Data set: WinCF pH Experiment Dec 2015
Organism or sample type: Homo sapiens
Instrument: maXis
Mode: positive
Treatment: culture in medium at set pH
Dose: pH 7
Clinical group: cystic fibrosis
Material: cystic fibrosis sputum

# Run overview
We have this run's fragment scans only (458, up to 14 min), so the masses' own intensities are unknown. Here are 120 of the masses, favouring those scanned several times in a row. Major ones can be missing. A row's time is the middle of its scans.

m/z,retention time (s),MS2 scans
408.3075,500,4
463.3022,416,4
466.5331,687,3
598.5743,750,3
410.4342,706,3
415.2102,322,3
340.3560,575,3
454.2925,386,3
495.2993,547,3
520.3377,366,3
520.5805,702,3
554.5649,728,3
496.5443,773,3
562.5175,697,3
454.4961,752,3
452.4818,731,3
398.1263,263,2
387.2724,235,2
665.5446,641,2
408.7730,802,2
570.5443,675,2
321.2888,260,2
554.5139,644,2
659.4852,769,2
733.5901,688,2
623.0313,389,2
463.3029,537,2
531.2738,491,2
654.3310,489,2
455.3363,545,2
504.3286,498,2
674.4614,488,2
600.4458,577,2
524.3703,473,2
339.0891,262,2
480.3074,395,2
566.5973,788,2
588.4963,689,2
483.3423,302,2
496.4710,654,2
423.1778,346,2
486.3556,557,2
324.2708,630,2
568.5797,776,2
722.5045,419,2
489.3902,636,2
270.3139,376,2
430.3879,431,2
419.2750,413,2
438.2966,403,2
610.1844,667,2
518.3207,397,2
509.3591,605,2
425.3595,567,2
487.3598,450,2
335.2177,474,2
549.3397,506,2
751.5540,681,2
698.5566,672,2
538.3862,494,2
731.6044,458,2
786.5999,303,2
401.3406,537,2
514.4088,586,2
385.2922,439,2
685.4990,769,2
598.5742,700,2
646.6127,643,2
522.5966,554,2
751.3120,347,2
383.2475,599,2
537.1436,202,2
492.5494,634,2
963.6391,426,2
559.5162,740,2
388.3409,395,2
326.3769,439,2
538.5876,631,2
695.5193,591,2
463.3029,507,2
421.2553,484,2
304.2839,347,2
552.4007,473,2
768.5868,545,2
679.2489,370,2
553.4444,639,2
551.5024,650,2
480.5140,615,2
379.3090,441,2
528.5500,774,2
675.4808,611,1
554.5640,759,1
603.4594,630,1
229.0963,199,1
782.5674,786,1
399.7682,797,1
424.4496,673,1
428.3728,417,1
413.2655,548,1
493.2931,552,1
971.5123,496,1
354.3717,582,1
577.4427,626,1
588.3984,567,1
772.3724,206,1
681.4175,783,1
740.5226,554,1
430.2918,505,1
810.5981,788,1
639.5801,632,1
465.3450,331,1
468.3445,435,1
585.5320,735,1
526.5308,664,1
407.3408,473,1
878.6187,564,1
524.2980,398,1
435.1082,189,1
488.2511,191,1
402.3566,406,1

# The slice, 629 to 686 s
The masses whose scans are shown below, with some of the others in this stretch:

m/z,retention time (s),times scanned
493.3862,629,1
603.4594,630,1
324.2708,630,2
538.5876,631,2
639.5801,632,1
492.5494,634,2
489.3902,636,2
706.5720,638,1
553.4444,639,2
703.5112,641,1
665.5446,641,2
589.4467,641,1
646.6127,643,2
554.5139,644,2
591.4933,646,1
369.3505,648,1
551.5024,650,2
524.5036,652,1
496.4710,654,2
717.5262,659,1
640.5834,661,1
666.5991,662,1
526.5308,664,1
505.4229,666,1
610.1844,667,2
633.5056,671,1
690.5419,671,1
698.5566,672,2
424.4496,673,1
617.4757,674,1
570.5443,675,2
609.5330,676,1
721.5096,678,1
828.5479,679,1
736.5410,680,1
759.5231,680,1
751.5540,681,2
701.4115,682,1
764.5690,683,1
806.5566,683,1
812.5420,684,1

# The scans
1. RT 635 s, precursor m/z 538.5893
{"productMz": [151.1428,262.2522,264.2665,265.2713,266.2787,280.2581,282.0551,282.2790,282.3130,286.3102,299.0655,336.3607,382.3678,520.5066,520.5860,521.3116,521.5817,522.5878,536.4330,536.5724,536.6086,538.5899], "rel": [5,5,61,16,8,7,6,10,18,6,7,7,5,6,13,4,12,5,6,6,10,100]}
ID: Tentative composition C36H76NO+.

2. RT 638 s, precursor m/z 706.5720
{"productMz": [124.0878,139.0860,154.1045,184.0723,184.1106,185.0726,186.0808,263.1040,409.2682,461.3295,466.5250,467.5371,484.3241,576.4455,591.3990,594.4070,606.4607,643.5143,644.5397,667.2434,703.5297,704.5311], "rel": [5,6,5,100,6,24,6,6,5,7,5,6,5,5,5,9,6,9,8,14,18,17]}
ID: [M+H]+ of PC O-31:0, C39H80NO7P (rule-based lipid annotation).
Peak assignments: m/z 409.2682 C20H42O6P+; m/z 184.1106 C13H14N+; m/z 184.0723 C5H15NO4P+

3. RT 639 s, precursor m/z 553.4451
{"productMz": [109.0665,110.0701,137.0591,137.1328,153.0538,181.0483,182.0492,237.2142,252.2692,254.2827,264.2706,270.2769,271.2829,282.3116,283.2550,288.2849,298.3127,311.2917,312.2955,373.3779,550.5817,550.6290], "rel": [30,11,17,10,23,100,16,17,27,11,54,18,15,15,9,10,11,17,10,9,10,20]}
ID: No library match. No formula scored well. Fragments with one fitting formula: 137.1328 C10H17+.

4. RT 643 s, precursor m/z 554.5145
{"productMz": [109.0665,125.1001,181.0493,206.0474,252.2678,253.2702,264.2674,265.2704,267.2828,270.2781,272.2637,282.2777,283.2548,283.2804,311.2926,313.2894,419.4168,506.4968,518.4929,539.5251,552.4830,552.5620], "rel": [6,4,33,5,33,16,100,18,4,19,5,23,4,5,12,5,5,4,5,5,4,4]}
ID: Likely the lipid Cer 34:1;O3 (C34H67NO4, [M+H]+). Confidence 0.75.
Peak assignments: m/z 518.4929 C34H64NO2+ (loss of 2 H2O); m/z 311.2926 C20H39O2+; m/z 282.2777 C18H36NO+; m/z 270.2781 C17H36NO+; m/z 264.2674 C18H34N+; m/z 252.2678 C17H34N+

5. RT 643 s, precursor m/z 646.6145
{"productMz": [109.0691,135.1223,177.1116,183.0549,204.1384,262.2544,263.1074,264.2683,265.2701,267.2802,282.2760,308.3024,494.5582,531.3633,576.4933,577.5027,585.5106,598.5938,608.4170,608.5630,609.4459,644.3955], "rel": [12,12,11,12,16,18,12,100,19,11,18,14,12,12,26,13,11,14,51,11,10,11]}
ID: Tentative composition C42H80NO3+. A better scan would help confirm this. Some main peaks are unassigned, so the spectrum may be mixed.

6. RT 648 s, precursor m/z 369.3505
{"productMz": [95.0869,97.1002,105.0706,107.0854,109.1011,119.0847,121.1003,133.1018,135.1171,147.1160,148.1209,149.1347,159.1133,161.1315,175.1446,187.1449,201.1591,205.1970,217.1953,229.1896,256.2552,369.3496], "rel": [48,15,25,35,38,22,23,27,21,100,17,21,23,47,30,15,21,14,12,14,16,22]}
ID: The ion is C27H45+. Confidence 0.99. Class: Steroids and steroid derivatives.
Peak assignments: m/z 369.3496 C27H45+ precursor; m/z 217.1953 C16H25+ (loss of C11H20); m/z 161.1315 C12H17+; m/z 147.1160 C11H15+; m/z 135.1171 C10H15+; m/z 133.1018 C10H13+; m/z 121.1003 C9H13+; m/z 119.0847 C9H11+; m/z 109.1011 C8H13+; m/z 107.0854 C8H11+; m/z 105.0706 C8H9+; m/z 97.1002 C7H13+

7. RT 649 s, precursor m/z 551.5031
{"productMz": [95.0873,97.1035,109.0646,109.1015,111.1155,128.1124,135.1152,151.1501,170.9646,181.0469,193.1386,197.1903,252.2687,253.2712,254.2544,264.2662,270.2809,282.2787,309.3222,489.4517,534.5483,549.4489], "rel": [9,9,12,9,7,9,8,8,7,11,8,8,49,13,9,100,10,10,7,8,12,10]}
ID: Tentative composition C35H67O4+. This spectrum alone may not be enough to confirm it. Some main peaks are unassigned, so the spectrum may be mixed.

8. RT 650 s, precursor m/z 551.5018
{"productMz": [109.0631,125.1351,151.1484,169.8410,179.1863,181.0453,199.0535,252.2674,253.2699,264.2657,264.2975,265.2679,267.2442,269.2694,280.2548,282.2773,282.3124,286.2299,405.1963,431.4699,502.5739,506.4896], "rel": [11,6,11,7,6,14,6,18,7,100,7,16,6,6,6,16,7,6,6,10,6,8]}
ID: Tentative composition C36H63N4+. Confidence 0.58.
Peak assignments: m/z 282.3124 C19H40N+; m/z 269.2694 C15H33N4+; m/z 264.2657 C18H34N+; m/z 252.2674 C17H34N+; m/z 151.1484 C11H19+; m/z 109.0631 C5H7N3+•

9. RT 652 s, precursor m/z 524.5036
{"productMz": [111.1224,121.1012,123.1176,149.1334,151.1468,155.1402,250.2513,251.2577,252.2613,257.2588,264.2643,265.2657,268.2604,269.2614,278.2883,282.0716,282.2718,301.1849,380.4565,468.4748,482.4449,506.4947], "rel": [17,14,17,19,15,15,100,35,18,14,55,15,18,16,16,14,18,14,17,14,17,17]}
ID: Tentative composition C33H66NO3+. A better scan would help confirm this. Some main peaks are unassigned, so the spectrum may be mixed.

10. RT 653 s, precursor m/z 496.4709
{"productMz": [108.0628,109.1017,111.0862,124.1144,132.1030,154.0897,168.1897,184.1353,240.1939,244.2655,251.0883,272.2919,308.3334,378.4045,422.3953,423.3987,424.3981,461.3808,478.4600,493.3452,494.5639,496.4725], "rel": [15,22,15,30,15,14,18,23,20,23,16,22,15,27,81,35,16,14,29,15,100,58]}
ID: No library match. No formula scored well. Neutral losses: H2O to 478.4600. Fragments with one fitting formula: 109.1017 C8H13+.

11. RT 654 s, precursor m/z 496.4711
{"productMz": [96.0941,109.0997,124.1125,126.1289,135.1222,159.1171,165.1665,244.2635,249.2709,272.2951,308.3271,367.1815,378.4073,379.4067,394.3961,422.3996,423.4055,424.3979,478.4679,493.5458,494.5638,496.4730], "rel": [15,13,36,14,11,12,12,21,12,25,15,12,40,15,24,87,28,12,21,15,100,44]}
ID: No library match. No formula scored well. Fragments with one fitting formula: 159.1171 C12H15+, 124.1125 C8H14N+.

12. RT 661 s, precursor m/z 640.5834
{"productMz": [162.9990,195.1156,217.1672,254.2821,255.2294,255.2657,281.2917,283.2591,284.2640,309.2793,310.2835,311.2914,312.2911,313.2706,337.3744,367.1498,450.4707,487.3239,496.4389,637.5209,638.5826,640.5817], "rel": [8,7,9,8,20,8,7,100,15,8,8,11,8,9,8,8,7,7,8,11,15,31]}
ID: Tentative composition C39H78NO5+. Some main peaks are unassigned, so the spectrum may be mixed.

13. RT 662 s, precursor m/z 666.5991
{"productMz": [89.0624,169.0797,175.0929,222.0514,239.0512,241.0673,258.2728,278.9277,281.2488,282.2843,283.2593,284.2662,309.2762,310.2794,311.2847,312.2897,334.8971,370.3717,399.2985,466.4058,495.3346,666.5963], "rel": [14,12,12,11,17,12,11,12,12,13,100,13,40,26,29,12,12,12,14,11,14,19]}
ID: Ion C41H80NO5+, likely [M+NH4]+ of C41H76O5; structure open. Some main peaks are unassigned, so the spectrum may be mixed.

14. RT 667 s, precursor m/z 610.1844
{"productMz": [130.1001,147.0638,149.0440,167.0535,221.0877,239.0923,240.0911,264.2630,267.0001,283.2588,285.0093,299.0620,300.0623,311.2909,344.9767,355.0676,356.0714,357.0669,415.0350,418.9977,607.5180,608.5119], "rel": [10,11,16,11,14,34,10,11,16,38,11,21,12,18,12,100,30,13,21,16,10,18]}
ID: Reads as siloxane background ion. A better scan would help confirm this. Confidence 0.77.

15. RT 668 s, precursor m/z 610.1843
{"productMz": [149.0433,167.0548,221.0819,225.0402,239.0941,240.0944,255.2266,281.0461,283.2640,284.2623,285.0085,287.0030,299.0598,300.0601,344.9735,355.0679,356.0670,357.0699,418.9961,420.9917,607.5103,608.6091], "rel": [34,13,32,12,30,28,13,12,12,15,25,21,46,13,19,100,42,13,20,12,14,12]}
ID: Reads as siloxane background ion. A better scan would help confirm this. Confidence 0.75.

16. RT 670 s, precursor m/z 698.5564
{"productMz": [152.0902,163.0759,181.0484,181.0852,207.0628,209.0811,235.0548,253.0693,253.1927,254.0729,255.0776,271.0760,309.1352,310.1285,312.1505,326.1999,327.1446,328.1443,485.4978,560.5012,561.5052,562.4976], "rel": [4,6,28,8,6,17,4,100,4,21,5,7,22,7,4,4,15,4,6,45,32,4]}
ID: Tentative composition C40H76NO8+. Confidence 0.69.
Peak assignments: m/z 561.5052 C33H69O6+ (loss of C7H7NO2); m/z 560.5012 C36H66NO3+ (loss of C4H10O5); m/z 310.1285 C15H20NO6+; m/z 253.0693 C12H13O6+; m/z 209.0811 C11H13O4+; m/z 181.0852 C10H13O3+; m/z 181.0484 C9H9O4+; m/z 163.0759 C10H11O2+

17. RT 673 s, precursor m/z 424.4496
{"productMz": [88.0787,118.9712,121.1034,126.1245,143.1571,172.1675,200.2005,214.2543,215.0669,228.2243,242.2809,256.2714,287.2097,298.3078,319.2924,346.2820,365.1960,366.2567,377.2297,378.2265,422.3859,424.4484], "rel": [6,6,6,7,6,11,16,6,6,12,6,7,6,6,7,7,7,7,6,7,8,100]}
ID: Tentative composition C28H58NO+.

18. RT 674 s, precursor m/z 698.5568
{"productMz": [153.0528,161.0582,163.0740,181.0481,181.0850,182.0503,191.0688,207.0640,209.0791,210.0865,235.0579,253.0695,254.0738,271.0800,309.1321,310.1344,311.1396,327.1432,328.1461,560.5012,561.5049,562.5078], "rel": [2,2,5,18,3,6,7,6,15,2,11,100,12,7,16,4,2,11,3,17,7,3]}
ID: Tentative composition C40H76NO8+. Confidence 0.69.
Peak assignments: m/z 560.5012 C36H66NO3+ (loss of C4H10O5); m/z 327.1432 C16H23O7+; m/z 309.1321 C16H21O6+; m/z 271.0800 C12H15O7+; m/z 253.0695 C12H13O6+; m/z 235.0579 C12H11O5+; m/z 209.0791 C11H13O4+; m/z 207.0640 C11H11O4+; m/z 191.0688 C11H11O3+; m/z 181.0481 C9H9O4+; m/z 163.0740 C10H11O2+

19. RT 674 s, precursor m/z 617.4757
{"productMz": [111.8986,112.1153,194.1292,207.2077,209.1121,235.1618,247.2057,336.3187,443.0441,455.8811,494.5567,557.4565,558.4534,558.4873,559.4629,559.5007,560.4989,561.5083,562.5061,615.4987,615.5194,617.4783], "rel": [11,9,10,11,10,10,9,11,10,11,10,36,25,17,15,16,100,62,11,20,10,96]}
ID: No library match. No formula scored well. Neutral losses: C2H4O2 to 557.4565.

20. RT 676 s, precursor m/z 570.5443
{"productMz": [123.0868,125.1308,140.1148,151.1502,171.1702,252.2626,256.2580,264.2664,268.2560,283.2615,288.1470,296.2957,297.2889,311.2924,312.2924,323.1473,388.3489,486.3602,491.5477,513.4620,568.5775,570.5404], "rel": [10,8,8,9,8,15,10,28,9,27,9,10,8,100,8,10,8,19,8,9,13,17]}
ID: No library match. Candidate ion formulas, none certain: C35H72NO4+ 0.31.

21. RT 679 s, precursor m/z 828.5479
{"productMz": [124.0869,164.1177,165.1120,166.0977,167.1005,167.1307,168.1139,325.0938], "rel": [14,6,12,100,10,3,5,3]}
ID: Tentative composition C46H80NNaO8P+. This ion alone may not settle the call. Confidence 0.51.
Peak assignments: m/z 165.1120 C7H17O4+

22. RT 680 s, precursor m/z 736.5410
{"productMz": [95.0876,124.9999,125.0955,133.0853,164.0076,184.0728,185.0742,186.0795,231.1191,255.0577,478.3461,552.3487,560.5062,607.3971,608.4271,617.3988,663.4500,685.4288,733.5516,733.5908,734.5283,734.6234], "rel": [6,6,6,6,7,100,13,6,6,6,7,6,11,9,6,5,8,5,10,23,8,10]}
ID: Tentatively the lipid PS O-33:0 (C39H78NO9P, [M+H]+). A better scan would help confirm this. Confidence 0.57.
Peak assignments: m/z 608.4271 C31H63NO8P+ (loss of C8H16O); m/z 607.3971 C31H60O9P+ (loss of C8H19N); m/z 184.0728 C5H15NO4P+; m/z 125.0955 C8H13O+; m/z 124.9999 C2H6O4P+

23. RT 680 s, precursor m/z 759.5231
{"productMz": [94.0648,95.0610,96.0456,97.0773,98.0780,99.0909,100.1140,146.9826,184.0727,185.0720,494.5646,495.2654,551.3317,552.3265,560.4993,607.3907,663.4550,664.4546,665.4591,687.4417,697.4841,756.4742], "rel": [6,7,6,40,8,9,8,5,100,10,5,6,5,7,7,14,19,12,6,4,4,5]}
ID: Likely the lipid PC 32:4;O (C40H72NO9P, [M+NH4]+). Confidence 0.75.
Peak assignments: m/z 697.4841 C38H70N2O7P+ (loss of C2H6O2); m/z 664.4546 C34H67NO9P+ (loss of C6H9N); m/z 607.3907 C31H60O9P+ (loss of C9H16N2); m/z 560.4993 C36H66NO3+ (loss of C4H10NO6P); m/z 552.3265 C26H51NO9P+; m/z 551.3317 C27H52O9P+; m/z 494.5646 C34H72N+; m/z 184.0727 C5H15NO4P+; m/z 146.9826 C4H4O4P+; m/z 99.0909 C5H11N2+; m/z 94.0648 C6H8N+

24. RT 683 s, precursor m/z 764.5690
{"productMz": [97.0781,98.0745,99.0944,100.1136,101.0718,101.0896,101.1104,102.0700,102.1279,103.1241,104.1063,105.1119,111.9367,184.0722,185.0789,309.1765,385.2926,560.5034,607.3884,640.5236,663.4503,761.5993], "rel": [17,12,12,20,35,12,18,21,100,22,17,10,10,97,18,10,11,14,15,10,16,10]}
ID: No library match. No formula scored well. Fragments with one fitting formula: 105.1119 C3H13N4+, 104.1063 C5H14NO+, 102.1279 C6H16N+.

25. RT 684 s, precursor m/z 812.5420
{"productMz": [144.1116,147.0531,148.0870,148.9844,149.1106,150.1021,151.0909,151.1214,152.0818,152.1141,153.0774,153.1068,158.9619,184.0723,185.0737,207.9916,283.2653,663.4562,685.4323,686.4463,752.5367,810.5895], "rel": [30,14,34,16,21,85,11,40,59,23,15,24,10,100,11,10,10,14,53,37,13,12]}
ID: Tentatively the lipid PC 36:5;O2 (C44H78NO10P, [M+H]+). Confidence 0.58.
Peak assignments: m/z 686.4463 C37H67O9P+•; m/z 685.4323 C36H64NO9P+•; m/z 184.0723 C5H15NO4P+; m/z 153.0774 C8H11NO2+•

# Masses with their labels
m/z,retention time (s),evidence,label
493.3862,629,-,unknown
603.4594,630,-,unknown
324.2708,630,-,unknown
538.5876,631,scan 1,tentatively C36H76NO+
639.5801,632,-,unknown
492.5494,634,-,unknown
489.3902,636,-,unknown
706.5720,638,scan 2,"PC O-31:0, C39H80NO7P [M+H]+"
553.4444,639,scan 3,unknown
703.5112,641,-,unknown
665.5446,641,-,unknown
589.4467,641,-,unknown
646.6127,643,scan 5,tentatively C42H80NO3+ (the spectrum may be mixed)
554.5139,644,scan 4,"likely Cer 34:1;O3, C34H67NO4 [M+H]+"
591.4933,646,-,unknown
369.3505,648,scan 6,C27H45+
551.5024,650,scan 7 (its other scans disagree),tentatively C35H67O4+ (the spectrum may be mixed)
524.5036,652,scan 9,tentatively C33H66NO3+ (the spectrum may be mixed)
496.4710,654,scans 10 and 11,unknown
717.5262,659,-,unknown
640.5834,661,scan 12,tentatively C39H78NO5+ (the spectrum may be mixed)
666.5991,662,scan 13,probably C41H76O5 [M+NH4]+ (the spectrum may be mixed)
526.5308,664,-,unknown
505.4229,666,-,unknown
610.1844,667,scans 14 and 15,probably a siloxane background ion
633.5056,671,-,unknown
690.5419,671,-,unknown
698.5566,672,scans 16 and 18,tentatively C40H76NO8+
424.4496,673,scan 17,tentatively C28H58NO+
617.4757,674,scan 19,unknown
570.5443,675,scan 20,unknown
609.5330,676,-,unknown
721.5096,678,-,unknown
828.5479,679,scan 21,tentatively C46H80NNaO8P+
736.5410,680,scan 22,"tentatively PS O-33:0, C39H78NO9P [M+H]+"
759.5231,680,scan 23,"likely PC 32:4;O, C40H72NO9P [M+NH4]+"
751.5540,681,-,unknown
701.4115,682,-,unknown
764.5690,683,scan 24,unknown
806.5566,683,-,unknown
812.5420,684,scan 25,"tentatively PC 36:5;O2, C44H78NO10P [M+H]+"